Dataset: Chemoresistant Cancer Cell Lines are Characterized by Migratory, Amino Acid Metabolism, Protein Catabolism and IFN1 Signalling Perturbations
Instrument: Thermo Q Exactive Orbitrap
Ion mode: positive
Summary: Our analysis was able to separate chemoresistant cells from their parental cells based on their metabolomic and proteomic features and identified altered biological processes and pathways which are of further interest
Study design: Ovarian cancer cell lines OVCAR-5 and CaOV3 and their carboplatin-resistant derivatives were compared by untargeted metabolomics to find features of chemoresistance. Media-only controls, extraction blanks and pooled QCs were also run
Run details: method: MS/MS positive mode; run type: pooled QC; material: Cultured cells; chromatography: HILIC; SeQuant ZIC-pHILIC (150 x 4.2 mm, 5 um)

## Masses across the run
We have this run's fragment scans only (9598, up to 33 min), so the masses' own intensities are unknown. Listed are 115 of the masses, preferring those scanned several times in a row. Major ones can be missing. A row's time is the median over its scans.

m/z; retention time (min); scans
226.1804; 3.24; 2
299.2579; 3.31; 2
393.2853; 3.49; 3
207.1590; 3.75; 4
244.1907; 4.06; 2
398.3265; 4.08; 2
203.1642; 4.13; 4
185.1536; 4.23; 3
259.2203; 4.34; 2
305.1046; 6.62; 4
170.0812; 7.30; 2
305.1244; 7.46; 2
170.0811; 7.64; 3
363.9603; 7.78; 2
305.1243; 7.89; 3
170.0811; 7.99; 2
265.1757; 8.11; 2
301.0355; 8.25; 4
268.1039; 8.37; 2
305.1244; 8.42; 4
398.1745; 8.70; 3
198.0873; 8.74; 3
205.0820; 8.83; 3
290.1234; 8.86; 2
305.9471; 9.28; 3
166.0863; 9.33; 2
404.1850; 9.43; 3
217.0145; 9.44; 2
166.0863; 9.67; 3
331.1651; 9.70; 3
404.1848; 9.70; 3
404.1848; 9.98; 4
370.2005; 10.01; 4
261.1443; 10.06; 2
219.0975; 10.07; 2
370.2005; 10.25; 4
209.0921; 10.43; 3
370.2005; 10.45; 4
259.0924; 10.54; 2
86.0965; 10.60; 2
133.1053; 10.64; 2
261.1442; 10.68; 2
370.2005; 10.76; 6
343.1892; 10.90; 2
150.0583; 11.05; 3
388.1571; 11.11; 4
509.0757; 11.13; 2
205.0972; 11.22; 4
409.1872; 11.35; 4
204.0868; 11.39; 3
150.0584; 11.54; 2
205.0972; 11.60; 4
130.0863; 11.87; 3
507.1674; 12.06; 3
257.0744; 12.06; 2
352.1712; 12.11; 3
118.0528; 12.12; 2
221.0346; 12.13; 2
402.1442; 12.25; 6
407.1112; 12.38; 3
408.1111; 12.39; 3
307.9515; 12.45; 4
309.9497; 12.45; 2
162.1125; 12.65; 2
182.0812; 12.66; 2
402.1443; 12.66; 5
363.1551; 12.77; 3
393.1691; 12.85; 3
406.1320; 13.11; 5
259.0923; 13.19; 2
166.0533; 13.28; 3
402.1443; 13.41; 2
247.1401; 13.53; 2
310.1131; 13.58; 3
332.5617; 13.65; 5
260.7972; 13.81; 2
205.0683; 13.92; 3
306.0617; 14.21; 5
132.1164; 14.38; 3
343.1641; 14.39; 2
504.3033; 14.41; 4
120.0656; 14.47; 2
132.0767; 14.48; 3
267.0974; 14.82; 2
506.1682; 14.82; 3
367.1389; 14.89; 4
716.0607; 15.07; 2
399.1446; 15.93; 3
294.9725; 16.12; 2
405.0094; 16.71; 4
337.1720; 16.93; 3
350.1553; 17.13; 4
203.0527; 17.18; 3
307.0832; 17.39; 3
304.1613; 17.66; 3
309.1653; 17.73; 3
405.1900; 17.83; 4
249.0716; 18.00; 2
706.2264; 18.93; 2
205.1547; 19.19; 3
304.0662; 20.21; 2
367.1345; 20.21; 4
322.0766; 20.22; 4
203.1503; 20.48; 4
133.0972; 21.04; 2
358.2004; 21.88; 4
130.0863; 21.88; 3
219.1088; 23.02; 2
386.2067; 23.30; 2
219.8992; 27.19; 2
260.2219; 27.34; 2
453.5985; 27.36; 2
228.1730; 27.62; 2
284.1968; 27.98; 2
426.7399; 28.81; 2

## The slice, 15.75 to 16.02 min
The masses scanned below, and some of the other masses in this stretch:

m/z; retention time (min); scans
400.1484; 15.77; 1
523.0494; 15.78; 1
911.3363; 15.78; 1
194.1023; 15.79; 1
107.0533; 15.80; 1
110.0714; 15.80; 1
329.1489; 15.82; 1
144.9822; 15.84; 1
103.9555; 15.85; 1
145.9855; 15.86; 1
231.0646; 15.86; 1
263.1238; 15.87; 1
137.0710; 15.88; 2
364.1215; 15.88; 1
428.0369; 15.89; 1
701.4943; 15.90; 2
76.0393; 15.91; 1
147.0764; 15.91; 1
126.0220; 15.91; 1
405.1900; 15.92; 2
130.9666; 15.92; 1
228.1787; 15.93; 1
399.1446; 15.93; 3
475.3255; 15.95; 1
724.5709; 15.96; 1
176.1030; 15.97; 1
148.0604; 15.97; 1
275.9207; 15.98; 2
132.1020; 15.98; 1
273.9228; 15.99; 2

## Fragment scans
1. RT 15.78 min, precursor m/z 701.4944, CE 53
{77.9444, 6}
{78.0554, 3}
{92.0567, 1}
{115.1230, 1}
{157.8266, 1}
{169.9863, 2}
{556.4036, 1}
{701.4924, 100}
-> Ion formula probably C36H66N6NaO6+. Another ion of the same compound would help confirm this.

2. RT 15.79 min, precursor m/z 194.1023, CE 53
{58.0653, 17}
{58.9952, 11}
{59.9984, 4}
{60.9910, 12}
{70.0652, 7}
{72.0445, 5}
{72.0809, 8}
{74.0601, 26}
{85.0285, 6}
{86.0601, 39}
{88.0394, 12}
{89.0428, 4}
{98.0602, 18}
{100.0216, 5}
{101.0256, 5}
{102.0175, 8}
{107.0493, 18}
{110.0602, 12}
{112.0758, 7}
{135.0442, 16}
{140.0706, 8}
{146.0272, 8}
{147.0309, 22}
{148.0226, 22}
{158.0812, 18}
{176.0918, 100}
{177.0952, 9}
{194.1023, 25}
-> Likely formula C7H15NO5 ([M+H]+, ion C7H16NO5+). Likely class: Organooxygen compounds.
Structure candidates for C7H15NO5 [M+H]+, most likely first: N-Methylglucosamine, CNC(C=O)C(O)C(O)C(O)CO: 0.06; RefChem:934833, CNC1C(O)OC(CO)C(O)C1O: 0.04; other: 0.90
Annotated peaks: 194.1023 C7H16NO5+ precursor; 176.0918 C7H14NO4+ loss of H2O; 158.0812 C7H12NO3+ loss of 2 H2O; 140.0706 C7H10NO2+ loss of 3 H2O; 112.0758 C6H10NO+; 110.0602 C6H8NO+; 98.0602 C5H8NO+; 88.0394 C3H6NO2+; 86.0601 C4H8NO+; 85.0285 C4H5O2+; 74.0601 C3H8NO+; 72.0809 C4H10N+; 72.0445 C3H6NO+; 70.0652 C4H8N+; 58.0653 C3H8N+

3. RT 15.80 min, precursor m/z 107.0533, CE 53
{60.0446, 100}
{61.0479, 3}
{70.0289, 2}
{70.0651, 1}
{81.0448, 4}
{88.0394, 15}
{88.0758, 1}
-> Formula: undetermined. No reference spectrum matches.

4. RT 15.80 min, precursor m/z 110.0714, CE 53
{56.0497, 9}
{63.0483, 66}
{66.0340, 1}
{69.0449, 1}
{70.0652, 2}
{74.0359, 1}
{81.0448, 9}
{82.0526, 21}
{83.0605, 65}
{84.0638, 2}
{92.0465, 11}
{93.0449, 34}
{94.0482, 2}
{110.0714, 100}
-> Composition C5H8N3+; not identified further. May be an in-source fragment.
Annotated peaks: 110.0714 C5H8N3+ precursor; 93.0449 C5H5N2+ loss of NH3; 83.0605 C4H7N2+ loss of HCN; 81.0448 C4H5N2+ loss of CH3N; 56.0497 C3H6N+ loss of C2H2N2

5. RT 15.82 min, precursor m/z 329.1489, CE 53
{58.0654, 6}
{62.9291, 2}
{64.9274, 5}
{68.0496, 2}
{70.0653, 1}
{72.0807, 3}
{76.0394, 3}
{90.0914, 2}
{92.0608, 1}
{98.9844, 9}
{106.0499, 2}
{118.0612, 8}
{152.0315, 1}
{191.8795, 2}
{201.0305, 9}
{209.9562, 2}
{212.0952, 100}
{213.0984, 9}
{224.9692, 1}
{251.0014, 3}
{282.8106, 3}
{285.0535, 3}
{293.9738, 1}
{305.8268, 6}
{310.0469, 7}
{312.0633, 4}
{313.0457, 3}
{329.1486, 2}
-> By mass alone: 58.0654 C3H8N+. Formula candidates: C18H21N2O4+ 0.15. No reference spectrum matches.

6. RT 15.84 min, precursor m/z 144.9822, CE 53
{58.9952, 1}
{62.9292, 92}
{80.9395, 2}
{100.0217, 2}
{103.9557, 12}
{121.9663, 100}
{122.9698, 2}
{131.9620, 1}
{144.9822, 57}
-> Reads as inorganic or metal-containing ion.

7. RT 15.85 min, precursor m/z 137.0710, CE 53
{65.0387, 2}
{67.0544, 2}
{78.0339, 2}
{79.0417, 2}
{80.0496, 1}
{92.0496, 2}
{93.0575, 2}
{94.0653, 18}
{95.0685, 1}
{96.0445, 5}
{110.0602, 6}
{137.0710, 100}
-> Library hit: 1-Methylnicotinamide; C7H9N2O; [M]+; C[n+]1cccc(C(N)=O)c1.
Annotated peaks: 137.0710 C7H9N2O+ precursor; 110.0602 C6H8NO+ loss of HCN; 96.0445 C5H6NO+ loss of C2H3N; 94.0653 C6H8N+ loss of HNCO; 93.0575 C6H7N+•; 92.0496 C6H6N+ loss of CH3NO; 80.0496 C5H6N+ loss of C2H3NO; 78.0339 C5H4N+ loss of C2H5NO; 67.0544 C5H7+ loss of C2H2N2O; 65.0387 C5H5+ loss of C2H4N2O

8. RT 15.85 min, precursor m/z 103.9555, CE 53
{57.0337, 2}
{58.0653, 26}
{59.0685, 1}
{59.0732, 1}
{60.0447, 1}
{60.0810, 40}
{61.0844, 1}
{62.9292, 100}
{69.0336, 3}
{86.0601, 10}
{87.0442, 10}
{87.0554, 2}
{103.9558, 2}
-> Formula: undetermined. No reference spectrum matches.

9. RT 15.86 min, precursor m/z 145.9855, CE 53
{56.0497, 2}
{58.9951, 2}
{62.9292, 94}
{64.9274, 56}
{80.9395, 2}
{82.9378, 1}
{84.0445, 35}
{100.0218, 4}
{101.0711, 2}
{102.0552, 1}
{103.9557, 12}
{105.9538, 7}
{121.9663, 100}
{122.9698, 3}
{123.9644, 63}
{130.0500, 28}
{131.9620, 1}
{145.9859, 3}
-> Reads as inorganic or metal-containing ion.

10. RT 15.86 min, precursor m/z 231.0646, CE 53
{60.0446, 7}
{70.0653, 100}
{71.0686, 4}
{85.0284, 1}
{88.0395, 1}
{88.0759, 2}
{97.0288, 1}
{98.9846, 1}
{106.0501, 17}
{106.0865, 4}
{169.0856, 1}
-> By mass alone: 106.0501 C3H8NO3+, 70.0653 C4H8N+, 60.0446 C2H6NO+. Often a marker: 70.0653 (proline immonium); isomers are possible. Formula candidates: C5H15N2O6S+ 0.34. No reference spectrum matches. The spectrum may be mixed.

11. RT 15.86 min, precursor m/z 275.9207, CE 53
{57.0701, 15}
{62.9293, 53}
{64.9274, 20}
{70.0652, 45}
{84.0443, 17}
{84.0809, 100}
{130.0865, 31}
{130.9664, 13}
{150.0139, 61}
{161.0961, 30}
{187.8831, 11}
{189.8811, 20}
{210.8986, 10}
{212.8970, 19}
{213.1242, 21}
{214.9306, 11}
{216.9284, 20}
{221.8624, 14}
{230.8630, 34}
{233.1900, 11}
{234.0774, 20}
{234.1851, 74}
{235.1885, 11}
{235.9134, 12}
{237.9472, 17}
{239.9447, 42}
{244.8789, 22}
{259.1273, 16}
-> Losses from the precursor: CH5N to 244.8789, HCl to 239.9447, C2H7N to 230.8630. By mass alone: 70.0652 C4H8N+, 57.0701 C4H9+. Often a marker: 70.0652 (proline immonium); isomers are possible. Formula: undetermined. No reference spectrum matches.

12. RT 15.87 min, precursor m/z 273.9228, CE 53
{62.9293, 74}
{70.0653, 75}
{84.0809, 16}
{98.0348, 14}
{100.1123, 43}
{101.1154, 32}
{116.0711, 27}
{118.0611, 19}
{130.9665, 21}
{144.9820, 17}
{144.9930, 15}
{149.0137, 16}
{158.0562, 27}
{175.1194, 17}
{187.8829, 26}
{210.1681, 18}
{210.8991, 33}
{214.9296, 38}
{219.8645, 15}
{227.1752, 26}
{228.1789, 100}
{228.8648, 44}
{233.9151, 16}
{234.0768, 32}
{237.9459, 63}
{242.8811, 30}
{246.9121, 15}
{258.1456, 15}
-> Reads as inorganic or metal-containing ion.

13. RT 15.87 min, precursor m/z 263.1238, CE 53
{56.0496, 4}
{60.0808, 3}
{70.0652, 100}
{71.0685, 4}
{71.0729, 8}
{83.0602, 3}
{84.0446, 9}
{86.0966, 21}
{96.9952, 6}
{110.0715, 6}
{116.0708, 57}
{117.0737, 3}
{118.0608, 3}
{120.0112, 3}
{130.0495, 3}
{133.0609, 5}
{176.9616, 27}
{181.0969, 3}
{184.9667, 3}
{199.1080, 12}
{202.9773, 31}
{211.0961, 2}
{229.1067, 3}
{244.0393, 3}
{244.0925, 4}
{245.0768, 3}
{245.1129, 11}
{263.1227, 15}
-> Ion formula probably C10H19N2O6+. Likely class: Carboxylic acids and derivatives.
Structure candidates for C10H18N2O6 [M+H]+, most likely first: ornaline, NCCCC(NC(CCC(=O)O)C(=O)O)C(=O)O: 0.46; other: 0.54
Annotated peaks: 263.1227 C10H19N2O6+ precursor; 245.1129 C10H17N2O5+ loss of H2O; 199.1080 C9H15N2O3+ loss of CH2O2 + H2O; 133.0609 C4H9N2O3+; 116.0708 C5H10NO2+; 86.0966 C5H12N+; 84.0446 C4H6NO+; 70.0652 C4H8N+

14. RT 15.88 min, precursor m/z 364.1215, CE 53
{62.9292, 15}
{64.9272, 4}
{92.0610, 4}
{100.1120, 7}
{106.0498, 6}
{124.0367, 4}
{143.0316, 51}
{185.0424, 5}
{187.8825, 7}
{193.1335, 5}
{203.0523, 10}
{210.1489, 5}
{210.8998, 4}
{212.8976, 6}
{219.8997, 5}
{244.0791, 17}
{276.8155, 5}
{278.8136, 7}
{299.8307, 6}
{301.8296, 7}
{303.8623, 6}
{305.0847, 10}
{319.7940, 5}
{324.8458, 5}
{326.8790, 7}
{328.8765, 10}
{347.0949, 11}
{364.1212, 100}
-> Composition C12H23NNaO10+; not identified further.
Structure candidates for C12H23NO10 [M+Na]+, most likely first: Trehalosamine, NC1C(OC2OC(CO)C(O)C(O)C2O)OC(CO)C(O)C1O: 0.09; 6-(alpha-glucosaminyl)-1D-myo-inositol, NC1C(OC2C(O)C(O)C(O)C(O)C2O)OC(CO)C(O)C1O: 0.05; 3-trehalosamine, NC1C(O)C(CO)OC(OC2OC(CO)C(O)C(O)C2O)C1O: 0.03; other: 0.83
Annotated peaks: 364.1212 C12H23NNaO10+ precursor; 347.0949 C12H20NaO10+ loss of NH3; 305.0847 C10H18NaO9+ loss of C2H5NO; 244.0791 C8H15NNaO6+; 203.0523 C6H12NaO6+; 185.0424 C6H10NaO5+; 143.0316 C4H8NaO4+; 124.0367 C4H7NNaO2+; 106.0498 C3H8NO3+; 100.1120 C6H14N+

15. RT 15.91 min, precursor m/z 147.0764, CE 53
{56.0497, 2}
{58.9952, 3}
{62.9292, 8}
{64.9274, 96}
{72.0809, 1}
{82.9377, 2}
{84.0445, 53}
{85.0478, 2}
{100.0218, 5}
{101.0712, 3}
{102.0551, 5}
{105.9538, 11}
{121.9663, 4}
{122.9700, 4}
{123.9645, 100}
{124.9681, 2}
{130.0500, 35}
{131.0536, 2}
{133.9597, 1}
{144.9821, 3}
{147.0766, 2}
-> Composition C5H11N2O3+; not identified further. Some main peaks are unassigned, so the spectrum may be mixed. The spectrum may be mixed.

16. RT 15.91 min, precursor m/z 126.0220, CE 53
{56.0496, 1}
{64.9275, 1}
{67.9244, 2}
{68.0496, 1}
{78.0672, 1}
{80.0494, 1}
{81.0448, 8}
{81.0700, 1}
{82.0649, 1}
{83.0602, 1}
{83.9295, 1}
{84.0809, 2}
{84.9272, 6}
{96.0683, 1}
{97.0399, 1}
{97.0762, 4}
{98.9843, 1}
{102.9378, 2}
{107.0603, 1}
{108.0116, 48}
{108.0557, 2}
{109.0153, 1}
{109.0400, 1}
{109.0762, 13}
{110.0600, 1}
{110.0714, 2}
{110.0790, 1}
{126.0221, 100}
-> Tentatively Taurine, NCCS(=O)(=O)O (C2H7NO3S, [M+H]+). This spectrum alone may not be enough to confirm it.
Structure candidates for C2H7NO3S [M+H]+, most likely first: Taurine, NCCS(=O)(=O)O: 0.66; other: 0.34
Annotated peaks: 126.0221 C2H8NO3S+ precursor; 108.0116 C2H6NO2S+ loss of H2O

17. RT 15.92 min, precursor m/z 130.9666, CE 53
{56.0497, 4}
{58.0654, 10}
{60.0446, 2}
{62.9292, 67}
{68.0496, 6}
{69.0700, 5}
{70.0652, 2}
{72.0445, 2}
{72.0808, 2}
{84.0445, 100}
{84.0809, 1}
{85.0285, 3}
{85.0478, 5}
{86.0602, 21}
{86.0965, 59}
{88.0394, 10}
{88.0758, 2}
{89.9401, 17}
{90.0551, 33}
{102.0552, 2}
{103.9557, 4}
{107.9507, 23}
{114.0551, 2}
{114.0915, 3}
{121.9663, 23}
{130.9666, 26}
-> Likely copper adduct ion: CuC3H4N2+.

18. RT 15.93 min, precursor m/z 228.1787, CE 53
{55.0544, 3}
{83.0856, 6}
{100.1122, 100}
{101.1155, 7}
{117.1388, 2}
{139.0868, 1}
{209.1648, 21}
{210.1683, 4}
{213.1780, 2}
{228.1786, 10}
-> Tentatively 1,8-diazacyclotetradecane-2,7-dione, O=C1CCCCC(=O)NCCCCCCN1 (C12H22N2O2, [M+H]+). The selected precursor is its M+1 isotope peak.

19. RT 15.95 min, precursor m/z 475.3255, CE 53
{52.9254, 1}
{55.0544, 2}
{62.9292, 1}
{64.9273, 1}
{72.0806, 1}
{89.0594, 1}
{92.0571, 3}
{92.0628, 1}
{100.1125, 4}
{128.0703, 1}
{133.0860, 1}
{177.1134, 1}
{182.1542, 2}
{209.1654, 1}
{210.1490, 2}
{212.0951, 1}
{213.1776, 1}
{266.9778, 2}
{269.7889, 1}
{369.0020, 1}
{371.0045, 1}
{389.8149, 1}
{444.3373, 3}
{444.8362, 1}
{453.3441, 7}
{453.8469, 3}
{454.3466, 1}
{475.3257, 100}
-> By mass alone: 133.0860 C6H13O3+, 128.0703 C6H10NO2+, 100.1125 C6H14N+, 89.0594 C4H9O2+, 72.0806 C4H10N+, 55.0544 C4H7+. Formula: undetermined. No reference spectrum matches.

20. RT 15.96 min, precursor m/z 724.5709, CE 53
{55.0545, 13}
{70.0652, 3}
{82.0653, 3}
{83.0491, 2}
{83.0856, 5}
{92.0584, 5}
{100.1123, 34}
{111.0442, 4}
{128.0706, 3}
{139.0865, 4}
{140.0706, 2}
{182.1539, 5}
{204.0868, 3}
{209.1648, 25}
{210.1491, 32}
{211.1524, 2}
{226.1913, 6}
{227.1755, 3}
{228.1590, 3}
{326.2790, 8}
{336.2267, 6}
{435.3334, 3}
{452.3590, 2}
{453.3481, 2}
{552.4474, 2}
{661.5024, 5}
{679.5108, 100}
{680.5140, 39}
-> By mass alone: 100.1123 C6H14N+, 55.0545 C4H7+. Formula: undetermined. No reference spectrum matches.

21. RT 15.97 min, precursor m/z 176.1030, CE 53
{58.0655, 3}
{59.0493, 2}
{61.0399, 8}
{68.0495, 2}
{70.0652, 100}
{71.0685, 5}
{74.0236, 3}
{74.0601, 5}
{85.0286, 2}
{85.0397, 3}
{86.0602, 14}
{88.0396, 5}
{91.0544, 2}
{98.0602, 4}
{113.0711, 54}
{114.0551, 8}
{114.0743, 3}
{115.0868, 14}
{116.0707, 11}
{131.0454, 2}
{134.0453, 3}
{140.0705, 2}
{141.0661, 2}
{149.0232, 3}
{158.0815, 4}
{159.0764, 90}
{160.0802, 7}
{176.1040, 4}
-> [M+H]+ of Citrulline (C6H13N3O3); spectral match. NC(=O)NCCCC(N)C(=O)O No standard was run, so an isomer is possible. Class: Carboxylic acids and derivatives.
Annotated peaks: 176.1040 C6H14N3O3+ precursor; 159.0764 C6H11N2O3+ loss of NH3; 141.0661 C6H9N2O2+ loss of H2O + NH3; 116.0707 C5H10NO2+ (*CCCC(N)C(=O)O); 115.0868 C5H11N2O+ loss of CH3NO2; 114.0551 C5H8NO2+ loss of CH6N2O; 113.0711 C5H9N2O+ loss of CH5NO2; 86.0602 C4H8NO+ loss of C2H6N2O2; 70.0652 C4H8N+

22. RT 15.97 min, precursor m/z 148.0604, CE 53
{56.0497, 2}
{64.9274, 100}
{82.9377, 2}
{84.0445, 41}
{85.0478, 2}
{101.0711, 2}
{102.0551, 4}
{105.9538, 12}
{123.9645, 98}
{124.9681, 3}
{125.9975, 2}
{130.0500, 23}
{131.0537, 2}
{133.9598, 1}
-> Best structure, with high confidence: glutamic acid, NC(CCC(=O)O)C(=O)O (C5H9NO4, [M+H]+). Some main peaks are unassigned, so the spectrum may be mixed. The spectrum may be mixed.

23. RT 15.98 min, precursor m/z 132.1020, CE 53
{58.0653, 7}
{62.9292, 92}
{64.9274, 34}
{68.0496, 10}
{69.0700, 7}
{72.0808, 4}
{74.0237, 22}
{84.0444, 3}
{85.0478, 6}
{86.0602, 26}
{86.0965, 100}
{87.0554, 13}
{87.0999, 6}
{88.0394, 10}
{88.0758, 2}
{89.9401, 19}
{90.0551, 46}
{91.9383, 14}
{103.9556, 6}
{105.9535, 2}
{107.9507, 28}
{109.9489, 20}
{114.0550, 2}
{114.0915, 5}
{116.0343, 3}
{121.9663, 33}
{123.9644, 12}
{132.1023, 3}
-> Likely formula C6H13NO2 ([M+H]+, ion C6H14NO2+). The spectrum may be mixed.

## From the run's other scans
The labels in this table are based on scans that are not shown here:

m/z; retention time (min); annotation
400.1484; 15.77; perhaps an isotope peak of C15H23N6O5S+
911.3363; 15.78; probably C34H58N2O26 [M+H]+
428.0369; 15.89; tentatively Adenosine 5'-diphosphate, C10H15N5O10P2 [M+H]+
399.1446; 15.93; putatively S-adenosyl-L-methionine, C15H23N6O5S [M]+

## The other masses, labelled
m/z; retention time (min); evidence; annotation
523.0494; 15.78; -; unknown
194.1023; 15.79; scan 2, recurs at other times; probably C7H15NO5 [M+H]+ (perhaps background, or a peak's tail)
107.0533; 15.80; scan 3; unknown
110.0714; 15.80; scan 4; C5H8N3+
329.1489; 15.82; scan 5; unknown
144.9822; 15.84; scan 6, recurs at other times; probably an inorganic or metal-containing ion (perhaps background, or a peak's tail)
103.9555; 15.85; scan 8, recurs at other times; unknown (perhaps background, or a peak's tail)
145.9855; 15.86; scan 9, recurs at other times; probably an inorganic or metal-containing ion (perhaps background, or a peak's tail)
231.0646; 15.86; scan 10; unknown
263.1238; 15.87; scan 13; tentatively C10H19N2O6+
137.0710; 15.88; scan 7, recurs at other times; putatively 1-Methylnicotinamide, C7H9N2O [M]+ (perhaps background, or a peak's tail)
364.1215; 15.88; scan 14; C12H23NNaO10+
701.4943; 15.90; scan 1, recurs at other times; tentatively C36H66N6NaO6+ (perhaps background, or a peak's tail)
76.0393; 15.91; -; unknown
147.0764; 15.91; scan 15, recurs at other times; probably C5H11N2O3+ (the spectrum may be mixed) (perhaps background, or a peak's tail)
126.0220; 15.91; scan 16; tentatively Taurine, C2H7NO3S [M+H]+
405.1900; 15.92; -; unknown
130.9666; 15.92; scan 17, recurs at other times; probably a copper adduct ion (perhaps background, or a peak's tail)
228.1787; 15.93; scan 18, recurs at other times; perhaps an isotope peak of C12H23N2O2+ (perhaps background, or a peak's tail)
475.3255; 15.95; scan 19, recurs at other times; unknown (perhaps background, or a peak's tail)
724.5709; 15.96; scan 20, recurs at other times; unknown (perhaps background, or a peak's tail)
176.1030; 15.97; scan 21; putatively Citrulline, C6H13N3O3 [M+H]+
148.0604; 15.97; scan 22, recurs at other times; likely glutamic acid, C5H9NO4 [M+H]+ (the spectrum may be mixed) (perhaps background, or a peak's tail)
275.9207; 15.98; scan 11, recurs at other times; unknown (perhaps background, or a peak's tail)
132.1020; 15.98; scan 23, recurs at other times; probably C6H13NO2 [M+H]+ (the spectrum may be mixed) (perhaps background, or a peak's tail)
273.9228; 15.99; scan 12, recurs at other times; probably an inorganic or metal-containing ion (perhaps background, or a peak's tail)